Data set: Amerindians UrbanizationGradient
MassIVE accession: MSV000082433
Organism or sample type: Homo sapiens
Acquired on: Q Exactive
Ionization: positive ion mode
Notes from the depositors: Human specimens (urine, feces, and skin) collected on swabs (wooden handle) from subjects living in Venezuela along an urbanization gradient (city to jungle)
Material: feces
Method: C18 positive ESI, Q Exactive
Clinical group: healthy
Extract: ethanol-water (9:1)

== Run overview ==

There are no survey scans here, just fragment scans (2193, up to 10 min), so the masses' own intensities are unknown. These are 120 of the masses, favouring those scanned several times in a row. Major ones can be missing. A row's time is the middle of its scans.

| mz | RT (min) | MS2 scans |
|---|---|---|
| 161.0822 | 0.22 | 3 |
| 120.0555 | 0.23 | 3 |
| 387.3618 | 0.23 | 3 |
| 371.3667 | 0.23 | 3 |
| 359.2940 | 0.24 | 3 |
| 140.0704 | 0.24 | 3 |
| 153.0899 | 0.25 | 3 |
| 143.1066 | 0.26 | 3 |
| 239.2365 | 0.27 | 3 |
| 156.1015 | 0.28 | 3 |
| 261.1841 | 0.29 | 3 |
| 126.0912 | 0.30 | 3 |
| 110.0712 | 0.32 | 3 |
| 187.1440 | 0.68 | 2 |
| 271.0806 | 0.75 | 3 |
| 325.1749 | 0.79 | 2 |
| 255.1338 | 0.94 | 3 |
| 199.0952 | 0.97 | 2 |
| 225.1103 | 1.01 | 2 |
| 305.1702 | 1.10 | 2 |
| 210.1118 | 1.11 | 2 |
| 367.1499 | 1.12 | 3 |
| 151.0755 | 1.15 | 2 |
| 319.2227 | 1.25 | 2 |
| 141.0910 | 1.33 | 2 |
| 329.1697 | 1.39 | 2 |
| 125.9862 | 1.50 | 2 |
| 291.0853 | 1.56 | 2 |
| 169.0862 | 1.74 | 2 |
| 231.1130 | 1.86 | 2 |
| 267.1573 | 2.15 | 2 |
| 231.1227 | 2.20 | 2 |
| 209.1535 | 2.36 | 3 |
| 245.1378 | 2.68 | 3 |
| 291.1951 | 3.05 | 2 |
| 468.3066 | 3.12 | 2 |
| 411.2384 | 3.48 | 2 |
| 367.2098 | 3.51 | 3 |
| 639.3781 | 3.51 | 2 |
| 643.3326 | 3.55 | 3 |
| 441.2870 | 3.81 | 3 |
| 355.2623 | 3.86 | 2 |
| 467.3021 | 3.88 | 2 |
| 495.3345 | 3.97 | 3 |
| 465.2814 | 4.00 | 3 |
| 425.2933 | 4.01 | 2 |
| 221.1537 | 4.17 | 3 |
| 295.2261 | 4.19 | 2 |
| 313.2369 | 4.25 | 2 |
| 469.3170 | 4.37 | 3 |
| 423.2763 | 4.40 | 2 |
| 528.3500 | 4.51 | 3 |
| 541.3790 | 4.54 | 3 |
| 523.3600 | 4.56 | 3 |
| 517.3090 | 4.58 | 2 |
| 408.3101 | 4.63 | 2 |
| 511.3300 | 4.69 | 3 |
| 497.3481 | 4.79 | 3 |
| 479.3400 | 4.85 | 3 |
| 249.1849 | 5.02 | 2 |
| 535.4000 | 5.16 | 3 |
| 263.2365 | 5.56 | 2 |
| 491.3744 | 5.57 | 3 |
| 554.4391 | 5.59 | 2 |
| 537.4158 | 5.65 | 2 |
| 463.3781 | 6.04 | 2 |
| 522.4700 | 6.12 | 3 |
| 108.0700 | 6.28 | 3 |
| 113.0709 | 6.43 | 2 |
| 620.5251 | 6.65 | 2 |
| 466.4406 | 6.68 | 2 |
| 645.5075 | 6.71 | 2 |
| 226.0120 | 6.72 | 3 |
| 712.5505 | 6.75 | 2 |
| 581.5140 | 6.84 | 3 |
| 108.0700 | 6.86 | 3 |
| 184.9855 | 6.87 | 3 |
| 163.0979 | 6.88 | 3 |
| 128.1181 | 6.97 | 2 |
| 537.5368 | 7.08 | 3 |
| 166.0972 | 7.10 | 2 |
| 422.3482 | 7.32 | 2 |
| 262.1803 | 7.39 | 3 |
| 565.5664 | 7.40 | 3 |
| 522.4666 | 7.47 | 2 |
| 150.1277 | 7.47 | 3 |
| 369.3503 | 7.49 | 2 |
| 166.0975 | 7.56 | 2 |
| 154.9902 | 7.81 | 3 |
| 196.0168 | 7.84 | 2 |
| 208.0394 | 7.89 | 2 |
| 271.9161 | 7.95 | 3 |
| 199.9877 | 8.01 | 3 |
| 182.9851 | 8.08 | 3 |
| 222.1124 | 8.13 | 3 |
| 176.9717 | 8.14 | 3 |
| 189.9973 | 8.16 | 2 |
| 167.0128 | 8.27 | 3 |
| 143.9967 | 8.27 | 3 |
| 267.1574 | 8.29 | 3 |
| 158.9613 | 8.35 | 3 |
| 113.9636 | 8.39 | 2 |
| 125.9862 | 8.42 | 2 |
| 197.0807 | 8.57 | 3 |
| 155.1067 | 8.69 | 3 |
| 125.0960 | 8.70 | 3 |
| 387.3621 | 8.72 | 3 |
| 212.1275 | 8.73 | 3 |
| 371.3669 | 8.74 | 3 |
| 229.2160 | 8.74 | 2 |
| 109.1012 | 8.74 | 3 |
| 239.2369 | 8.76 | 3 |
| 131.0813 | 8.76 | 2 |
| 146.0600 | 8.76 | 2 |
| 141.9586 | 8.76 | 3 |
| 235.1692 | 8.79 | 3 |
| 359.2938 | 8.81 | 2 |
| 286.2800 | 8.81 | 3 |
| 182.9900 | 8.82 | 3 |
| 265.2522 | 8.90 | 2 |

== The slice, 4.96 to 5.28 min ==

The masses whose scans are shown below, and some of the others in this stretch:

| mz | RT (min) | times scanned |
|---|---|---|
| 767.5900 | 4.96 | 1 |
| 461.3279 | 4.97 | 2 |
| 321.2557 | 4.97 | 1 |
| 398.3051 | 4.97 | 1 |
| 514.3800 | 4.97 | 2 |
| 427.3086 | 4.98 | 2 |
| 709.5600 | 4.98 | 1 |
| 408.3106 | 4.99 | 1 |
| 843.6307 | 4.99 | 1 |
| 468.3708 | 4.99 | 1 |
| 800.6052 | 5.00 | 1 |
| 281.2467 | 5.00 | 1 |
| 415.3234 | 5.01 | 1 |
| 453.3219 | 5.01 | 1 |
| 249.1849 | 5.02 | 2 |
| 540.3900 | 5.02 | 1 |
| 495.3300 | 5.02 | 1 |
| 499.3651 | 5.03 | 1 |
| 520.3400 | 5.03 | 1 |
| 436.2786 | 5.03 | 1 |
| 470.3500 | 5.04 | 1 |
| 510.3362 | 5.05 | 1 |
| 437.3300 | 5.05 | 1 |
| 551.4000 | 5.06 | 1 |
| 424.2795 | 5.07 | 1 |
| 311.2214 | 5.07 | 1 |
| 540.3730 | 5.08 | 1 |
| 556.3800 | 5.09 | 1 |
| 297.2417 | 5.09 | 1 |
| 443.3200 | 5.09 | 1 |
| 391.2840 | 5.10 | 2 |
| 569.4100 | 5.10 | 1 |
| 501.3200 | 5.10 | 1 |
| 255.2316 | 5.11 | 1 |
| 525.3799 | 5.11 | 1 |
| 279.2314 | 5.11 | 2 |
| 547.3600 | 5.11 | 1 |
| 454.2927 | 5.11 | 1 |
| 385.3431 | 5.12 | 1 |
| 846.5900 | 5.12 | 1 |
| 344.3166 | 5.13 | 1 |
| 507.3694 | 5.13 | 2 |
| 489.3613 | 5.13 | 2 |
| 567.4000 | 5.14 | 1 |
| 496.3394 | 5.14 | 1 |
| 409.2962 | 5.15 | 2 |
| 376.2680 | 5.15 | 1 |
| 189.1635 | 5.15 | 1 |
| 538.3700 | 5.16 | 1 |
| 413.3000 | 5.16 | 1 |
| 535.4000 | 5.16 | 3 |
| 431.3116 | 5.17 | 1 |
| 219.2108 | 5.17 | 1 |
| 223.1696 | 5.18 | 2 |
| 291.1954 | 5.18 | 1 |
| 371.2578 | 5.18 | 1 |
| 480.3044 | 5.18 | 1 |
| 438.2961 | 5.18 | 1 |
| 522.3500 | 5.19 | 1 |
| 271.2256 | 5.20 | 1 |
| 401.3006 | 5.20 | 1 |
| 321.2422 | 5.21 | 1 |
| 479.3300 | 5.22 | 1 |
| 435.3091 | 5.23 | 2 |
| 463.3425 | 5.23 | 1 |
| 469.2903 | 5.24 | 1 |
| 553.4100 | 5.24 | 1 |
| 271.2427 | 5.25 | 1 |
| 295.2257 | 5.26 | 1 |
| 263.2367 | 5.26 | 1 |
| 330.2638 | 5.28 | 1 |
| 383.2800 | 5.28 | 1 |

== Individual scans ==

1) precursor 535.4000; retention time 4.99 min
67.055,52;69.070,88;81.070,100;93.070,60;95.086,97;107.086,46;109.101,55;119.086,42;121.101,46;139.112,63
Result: Ion C32H55O6+, likely [M+H]+ of C32H54O6; structure open.
Ranked candidates for C32H54O6 [M+H]+:
- 0.21 C=CC=CC(C)C1OC(=O)CCC=CC(C)C(O)CC(O)C=CC(C)C(O)C(C)CC(C)CCC(O)C1C
- 0.03 C=CC=CC(C)C(O)C(C)C1CCC(C)CC(C)C(O)C(C)C=CC(O)CC(O)C(C)C=CCCC(=O)O1
- 0.76 something else

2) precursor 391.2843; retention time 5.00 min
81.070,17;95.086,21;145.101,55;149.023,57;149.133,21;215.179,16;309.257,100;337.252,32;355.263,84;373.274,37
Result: [M+H]+ of 12-Ketolithocholic acid (C24H38O4); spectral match. CC(CCC(=O)O)C1CCC2C3CCC4CC(O)CCC4(C)C3CC(=O)C12C

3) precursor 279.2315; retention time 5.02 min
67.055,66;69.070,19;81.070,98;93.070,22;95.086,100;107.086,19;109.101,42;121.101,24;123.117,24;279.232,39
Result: The ion is C18H31O2+. Likely class: Fatty Acyls.

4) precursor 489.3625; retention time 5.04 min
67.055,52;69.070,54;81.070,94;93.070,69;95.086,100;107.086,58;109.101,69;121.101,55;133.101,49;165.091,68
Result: Low-mass fragments fit 109.101 C8H13+, 107.086 C8H11+, 95.086 C7H11+, 93.070 C7H9+, 81.070 C6H9+. Ranked ion formulas (unconfirmed): C24H49N4O6+, score 0.17. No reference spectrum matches.

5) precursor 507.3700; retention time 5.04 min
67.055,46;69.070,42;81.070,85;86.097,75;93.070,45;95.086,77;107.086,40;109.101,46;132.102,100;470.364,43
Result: Low-mass fragments fit 109.101 C8H13+, 95.086 C7H11+, 86.097 C5H12N+, 81.070 C6H9+, 67.055 C5H7+. Formula: undetermined. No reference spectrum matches.

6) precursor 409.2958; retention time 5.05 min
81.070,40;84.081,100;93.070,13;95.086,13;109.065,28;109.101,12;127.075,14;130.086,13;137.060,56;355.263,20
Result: Mass differences fit 3 H2O to 355.263. Low-mass fragments fit 109.101 C8H13+, 95.086 C7H11+, 93.070 C7H9+, 84.081 C5H10N+, 81.070 C6H9+. Formula: undetermined. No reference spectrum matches.

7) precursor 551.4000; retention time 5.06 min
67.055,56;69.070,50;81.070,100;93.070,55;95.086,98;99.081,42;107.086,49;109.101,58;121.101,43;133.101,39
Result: Low-mass fragments fit 109.101 C8H13+, 95.086 C7H11+, 93.070 C7H9+, 81.070 C6H9+, 67.055 C5H7+. Ranked ion formulas (unconfirmed): C38H51N2O+, score 0.12. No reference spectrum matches.

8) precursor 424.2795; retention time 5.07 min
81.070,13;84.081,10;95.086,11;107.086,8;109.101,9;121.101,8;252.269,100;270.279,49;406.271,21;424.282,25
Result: Mass differences fit H2O to 406.271. Probably LPE O-15:1, C20H42NO6P, as [M+H]+.

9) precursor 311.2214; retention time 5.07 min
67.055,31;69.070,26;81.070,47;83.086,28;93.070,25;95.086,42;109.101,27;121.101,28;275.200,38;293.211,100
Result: The ion is C18H31O4+.

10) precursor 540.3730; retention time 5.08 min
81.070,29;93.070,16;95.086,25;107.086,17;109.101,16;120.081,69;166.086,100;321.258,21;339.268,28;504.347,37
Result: Ion C33H50NO5+, likely [M+H]+ of C33H49NO5; structure open. Likely class: Steroids and steroid derivatives.
Ranked candidates for C33H49NO5 [M+H]+:
- 0.09 Phe-DCA, CC(CCC(=O)NC(Cc1ccccc1)C(=O)O)C1CCC2C3CCC4CC(O)CCC4(C)C3CC(O)C12C
- 0.07 Phenylalanine conjugated chenodeoxycholic acid, CC(CCC(=O)NC(Cc1ccccc1)C(=O)O)C1CCC2C3C(O)CC4CC(O)CCC4(C)C3CCC12C
- 0.84 something else

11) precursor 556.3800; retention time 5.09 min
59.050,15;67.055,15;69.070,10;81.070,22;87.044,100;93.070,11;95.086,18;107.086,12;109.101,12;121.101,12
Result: Low-mass fragments fit 95.086 C7H11+, 87.044 C4H7O2+, 81.070 C6H9+, 67.055 C5H7+, 59.050 C3H7O+. Ranked ion formulas (unconfirmed): C37H50NO3+, score 0.18. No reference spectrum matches.

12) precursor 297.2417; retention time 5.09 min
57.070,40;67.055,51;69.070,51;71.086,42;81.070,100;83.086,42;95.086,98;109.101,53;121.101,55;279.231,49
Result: Mass differences fit H2O to 279.231. Tentatively the lipid FA 18:1;O2 (C18H34O4, [M+H-H2O]+).

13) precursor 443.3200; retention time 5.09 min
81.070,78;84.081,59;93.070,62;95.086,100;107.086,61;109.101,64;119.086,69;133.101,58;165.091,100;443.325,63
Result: Ion formula probably C22H43N4O5+. This spectrum alone may not be enough to confirm it.

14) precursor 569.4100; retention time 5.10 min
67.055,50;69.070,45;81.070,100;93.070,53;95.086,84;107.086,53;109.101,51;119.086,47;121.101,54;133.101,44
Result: Low-mass fragments fit 109.101 C8H13+, 107.086 C8H11+, 95.086 C7H11+, 93.070 C7H9+, 81.070 C6H9+. Ranked ion formulas (unconfirmed): C38H53N2O2+, score 0.11. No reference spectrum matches.

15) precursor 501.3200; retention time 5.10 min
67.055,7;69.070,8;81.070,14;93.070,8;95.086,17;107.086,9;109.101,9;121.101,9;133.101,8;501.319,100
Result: Low-mass fragments fit 109.101 C8H13+, 107.086 C8H11+, 95.086 C7H11+, 81.070 C6H9+, 69.070 C5H9+. Formula: undetermined. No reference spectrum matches.

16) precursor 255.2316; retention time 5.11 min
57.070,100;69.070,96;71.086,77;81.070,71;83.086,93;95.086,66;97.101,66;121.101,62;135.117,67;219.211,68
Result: The ion is C16H31O2+. Likely class: Fatty Acyls.

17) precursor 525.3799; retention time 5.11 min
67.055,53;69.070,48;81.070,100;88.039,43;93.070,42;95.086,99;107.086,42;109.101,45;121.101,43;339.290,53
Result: Low-mass fragments fit 109.101 C8H13+, 95.086 C7H11+, 81.070 C6H9+, 69.070 C5H9+, 67.055 C5H7+. Formula: undetermined. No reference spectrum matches.

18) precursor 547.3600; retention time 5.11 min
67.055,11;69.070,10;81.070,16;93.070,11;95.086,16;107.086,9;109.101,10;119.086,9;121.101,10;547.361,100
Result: Ion C30H52NaO7+, likely [M+Na]+ of C30H52O7; structure open. This ion alone may not settle the call.

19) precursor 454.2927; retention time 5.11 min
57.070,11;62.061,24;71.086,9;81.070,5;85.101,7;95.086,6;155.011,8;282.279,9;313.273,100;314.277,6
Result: [M+H]+ of LPE 16:0, C21H44NO7P (rule-based lipid annotation).

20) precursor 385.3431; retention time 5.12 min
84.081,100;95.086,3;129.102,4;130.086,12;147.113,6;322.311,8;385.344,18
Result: Ion C22H45N2O3+, likely [M+H]+ of C22H44N2O3; structure open. Likely class: Carboxylic acids and derivatives.
Ranked candidates for C22H44N2O3 [M+H]+:
- 0.18 2-amino-6-(hexadecanoylamino)hexanoic acid, CCCCCCCCCCCCCCCC(=O)NCCCCC(N)C(=O)O
- 0.12 Lys-C16:0, CCCCCCCCCCCCCCCC(=O)NC(CCCCN)C(=O)O
- 0.70 something else

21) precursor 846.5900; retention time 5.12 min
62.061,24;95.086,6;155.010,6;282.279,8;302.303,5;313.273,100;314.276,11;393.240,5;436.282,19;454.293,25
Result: Low-mass fragments fit 95.086 C7H11+, 62.061 C2H8NO+. Formula: undetermined. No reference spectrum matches.

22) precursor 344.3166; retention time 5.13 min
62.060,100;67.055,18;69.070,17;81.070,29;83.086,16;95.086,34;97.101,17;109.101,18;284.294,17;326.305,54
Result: Ion C20H42NO3+, likely [M+H]+ of C20H41NO3; structure open. Likely class: Organonitrogen compounds.

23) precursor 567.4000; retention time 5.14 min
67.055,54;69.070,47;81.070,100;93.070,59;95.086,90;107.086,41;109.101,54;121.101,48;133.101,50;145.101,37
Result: Ion formula probably C31H55N2O7+.
Ranked candidates for C31H51NO7 [M+NH4]+:
- 0.11 C=CC=CC(C)C(OC(N)=O)C(C)C(O)C(C)CC(C)=CC(C)C(O)C(C)C=CC(O)CC1CCCC(=O)O1
- 0.03 CCC(O)C(C)C1OC1CC(C)C=CC=C(C)C1CC=CC(OC(C)=O)C(C)(O)CCC(O)CC(=O)N1CC
- 0.86 something else

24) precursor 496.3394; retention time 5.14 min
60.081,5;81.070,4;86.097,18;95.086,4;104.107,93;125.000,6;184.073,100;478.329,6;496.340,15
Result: [M+H]+ of LPC 16:0, C24H50NO7P (rule-based lipid annotation).

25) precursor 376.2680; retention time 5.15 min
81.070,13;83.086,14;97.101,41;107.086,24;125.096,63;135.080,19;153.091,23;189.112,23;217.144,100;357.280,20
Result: Ion C19H38NO6+, likely [M+NH4]+ of C19H34O6; structure open.
Ranked candidates for C19H34O6 [M+NH4]+:
- 0.17 CCOC(=O)CCCCCCCC(=O)OCCCCCCCC(=O)O (in silico)
- 0.03 CCOC(=O)CCCCCCCOC(=O)CCCCCCCC(=O)O (in silico)
- 0.80 something else

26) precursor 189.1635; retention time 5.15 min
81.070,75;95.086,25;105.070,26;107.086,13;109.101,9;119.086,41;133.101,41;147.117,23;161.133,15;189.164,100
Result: The ion is C14H21+.

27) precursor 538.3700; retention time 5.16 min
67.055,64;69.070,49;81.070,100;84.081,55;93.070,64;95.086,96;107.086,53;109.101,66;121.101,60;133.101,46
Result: Low-mass fragments fit 109.101 C8H13+, 95.086 C7H11+, 93.070 C7H9+, 81.070 C6H9+, 67.055 C5H7+. Ranked ion formulas (unconfirmed): C37H48NO2+, score 0.15; C30H52NO7+, score 0.09. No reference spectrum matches.

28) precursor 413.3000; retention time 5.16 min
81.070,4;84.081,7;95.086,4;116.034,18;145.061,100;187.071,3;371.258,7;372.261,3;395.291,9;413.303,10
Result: The ion is C22H41N2O5+. Likely class: Carboxylic acids and derivatives.

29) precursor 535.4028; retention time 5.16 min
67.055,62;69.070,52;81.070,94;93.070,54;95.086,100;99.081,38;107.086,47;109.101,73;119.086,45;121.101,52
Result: Ion C32H55O6+, likely [M+H]+ of C32H54O6; structure open.
Ranked candidates for C32H54O6 [M+H]+:
- 0.21 C=CC=CC(C)C1OC(=O)CCC=CC(C)C(O)CC(O)C=CC(C)C(O)C(C)CC(C)CCC(O)C1C
- 0.03 C=CC=CC(C)C(O)C(C)C1CCC(C)CC(C)C(O)C(C)C=CC(O)CC(O)C(C)C=CCCC(=O)O1
- 0.76 something else

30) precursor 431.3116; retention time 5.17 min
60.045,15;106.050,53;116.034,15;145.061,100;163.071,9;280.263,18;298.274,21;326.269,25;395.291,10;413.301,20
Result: Ion C22H43N2O6+, likely [M+H]+ of C22H42N2O6; structure open. Likely class: Carboxylic acids and derivatives.

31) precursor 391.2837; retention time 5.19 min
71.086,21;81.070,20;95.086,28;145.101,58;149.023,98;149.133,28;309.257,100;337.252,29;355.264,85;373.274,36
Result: The ion is C24H39O4+. Likely class: Steroids and steroid derivatives.

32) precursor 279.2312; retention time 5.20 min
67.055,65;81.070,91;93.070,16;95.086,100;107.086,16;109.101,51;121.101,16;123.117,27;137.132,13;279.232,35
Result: The ion is C18H31O2+. Likely class: Fatty Acyls.

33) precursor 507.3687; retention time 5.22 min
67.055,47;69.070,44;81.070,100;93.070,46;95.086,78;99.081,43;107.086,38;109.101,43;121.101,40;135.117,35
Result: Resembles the [M+H]+ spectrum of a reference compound (CC(C(O)C=CC(C)(C)O)C1CCC2(C)C3C(=O)C=C4C(CCC(O)C4(C)C)C3(C)CCC12C, m/z 473.3625); the precursor differs by +H2O2. That gives C30H50O6 ([M+H]+). The scaffold is a hypothesis.

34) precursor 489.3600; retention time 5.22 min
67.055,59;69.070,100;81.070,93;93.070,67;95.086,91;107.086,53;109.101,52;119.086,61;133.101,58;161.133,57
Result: Appears at about the same time as scan 33, and together they fit one molecule, C30H50O6, as [M+H]+ there and [M+H-H2O]+ here. So this ion is probably C30H49O5+.

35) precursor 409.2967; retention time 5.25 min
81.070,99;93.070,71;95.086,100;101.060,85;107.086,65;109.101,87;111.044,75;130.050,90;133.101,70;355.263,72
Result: The ion is C24H41O5+.

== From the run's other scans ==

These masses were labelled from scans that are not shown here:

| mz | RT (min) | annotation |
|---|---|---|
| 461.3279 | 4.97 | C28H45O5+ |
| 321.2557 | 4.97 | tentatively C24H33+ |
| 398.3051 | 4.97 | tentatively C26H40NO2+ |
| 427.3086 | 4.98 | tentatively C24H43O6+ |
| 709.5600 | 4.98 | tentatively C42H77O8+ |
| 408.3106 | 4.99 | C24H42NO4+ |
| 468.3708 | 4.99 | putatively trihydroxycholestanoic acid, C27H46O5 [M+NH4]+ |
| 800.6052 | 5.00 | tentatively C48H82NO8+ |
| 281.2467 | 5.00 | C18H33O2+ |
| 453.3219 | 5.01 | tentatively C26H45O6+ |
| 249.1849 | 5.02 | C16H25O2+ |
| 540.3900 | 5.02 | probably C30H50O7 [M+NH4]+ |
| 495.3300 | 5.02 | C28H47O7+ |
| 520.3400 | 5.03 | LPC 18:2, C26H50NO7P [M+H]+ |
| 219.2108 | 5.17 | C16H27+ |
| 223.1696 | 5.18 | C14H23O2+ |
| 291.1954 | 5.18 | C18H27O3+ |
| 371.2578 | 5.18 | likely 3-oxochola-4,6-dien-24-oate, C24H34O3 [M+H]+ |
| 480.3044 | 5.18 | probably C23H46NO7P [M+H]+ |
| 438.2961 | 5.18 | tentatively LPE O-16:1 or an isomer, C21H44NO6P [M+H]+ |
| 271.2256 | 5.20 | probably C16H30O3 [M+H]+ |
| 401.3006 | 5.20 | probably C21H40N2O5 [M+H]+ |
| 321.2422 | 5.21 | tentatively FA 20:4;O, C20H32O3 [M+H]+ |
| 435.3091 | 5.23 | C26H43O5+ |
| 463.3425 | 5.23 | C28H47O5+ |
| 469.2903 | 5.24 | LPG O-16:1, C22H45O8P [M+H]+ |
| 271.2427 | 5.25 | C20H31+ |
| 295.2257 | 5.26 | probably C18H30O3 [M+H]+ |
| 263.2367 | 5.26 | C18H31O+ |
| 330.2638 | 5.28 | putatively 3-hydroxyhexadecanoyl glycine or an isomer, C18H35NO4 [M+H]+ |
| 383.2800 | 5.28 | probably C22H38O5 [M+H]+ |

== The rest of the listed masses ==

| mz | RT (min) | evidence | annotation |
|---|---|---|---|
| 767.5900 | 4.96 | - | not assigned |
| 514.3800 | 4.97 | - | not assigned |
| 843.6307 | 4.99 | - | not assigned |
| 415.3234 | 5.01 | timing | probably [M+H-2H2O]+ of the molecule that gives 468.3708 (putatively trihydroxycholestanoic acid) |
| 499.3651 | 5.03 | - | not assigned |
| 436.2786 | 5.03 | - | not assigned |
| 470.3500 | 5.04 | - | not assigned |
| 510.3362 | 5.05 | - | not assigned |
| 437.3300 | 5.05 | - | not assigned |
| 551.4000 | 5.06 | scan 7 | not assigned |
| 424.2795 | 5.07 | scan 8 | likely LPE O-15:1, C20H42NO6P [M+H]+ |
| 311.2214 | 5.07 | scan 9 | C18H31O4+ |
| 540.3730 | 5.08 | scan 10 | probably C33H49NO5 [M+H]+ |
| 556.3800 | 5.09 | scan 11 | not assigned |
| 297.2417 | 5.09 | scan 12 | tentatively FA 18:1;O2, C18H34O4 [M+H-H2O]+ |
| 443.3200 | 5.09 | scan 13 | tentatively C22H43N4O5+ |
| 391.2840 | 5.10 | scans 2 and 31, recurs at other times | putatively 12-Ketolithocholic acid, C24H38O4 [M+H]+ (perhaps background, or a peak's tail) |
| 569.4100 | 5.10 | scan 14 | not assigned |
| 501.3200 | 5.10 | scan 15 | not assigned |
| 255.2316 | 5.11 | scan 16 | C16H31O2+ |
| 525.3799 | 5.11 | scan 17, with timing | probably [M+H]+ of the molecule that gives 547.3600 (C30H52O7) |
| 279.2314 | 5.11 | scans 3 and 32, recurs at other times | C18H31O2+ (perhaps background, or a peak's tail) |
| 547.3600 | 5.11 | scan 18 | probably C30H52O7 [M+Na]+ |
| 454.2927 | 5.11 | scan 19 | LPE 16:0, C21H44NO7P [M+H]+ |
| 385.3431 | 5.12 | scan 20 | probably C22H44N2O3 [M+H]+ |
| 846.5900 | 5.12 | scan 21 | not assigned |
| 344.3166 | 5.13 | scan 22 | probably C20H41NO3 [M+H]+ |
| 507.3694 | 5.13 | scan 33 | probably C30H50O6 [M+H]+ |
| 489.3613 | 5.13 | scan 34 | probably C30H48O5 [M+H]+ |
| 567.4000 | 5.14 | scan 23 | tentatively C31H55N2O7+ |
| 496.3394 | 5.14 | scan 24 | LPC 16:0, C24H50NO7P [M+H]+ |
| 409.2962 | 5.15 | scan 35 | C24H41O5+ |
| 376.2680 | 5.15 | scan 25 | probably C19H34O6 [M+NH4]+ |
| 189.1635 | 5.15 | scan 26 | C14H21+ |
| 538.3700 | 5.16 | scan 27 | not assigned |
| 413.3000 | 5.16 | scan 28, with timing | probably [M+H-H2O]+ of the molecule that gives 431.3116 (C22H42N2O6) |
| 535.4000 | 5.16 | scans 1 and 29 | probably C32H54O6 [M+H]+ |
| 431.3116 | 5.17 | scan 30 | probably C22H42N2O6 [M+H]+ |
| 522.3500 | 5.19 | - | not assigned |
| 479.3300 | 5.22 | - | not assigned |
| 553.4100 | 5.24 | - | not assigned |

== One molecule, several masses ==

- At 4.99 min, 2 masses probably come from one molecule, putatively trihydroxycholestanoic acid (C27H46O5): 468.3708 [M+NH4]+ and 415.3234 [M+H-2H2O]+.
- At 5.11 min, 2 masses probably come from one molecule, C30H52O7: 547.3600 [M+Na]+ and 525.3799 [M+H]+.
- At 5.17 min, 2 masses probably come from one molecule, C22H42N2O6: 431.3116 [M+H]+ and 413.3000 [M+H-H2O]+.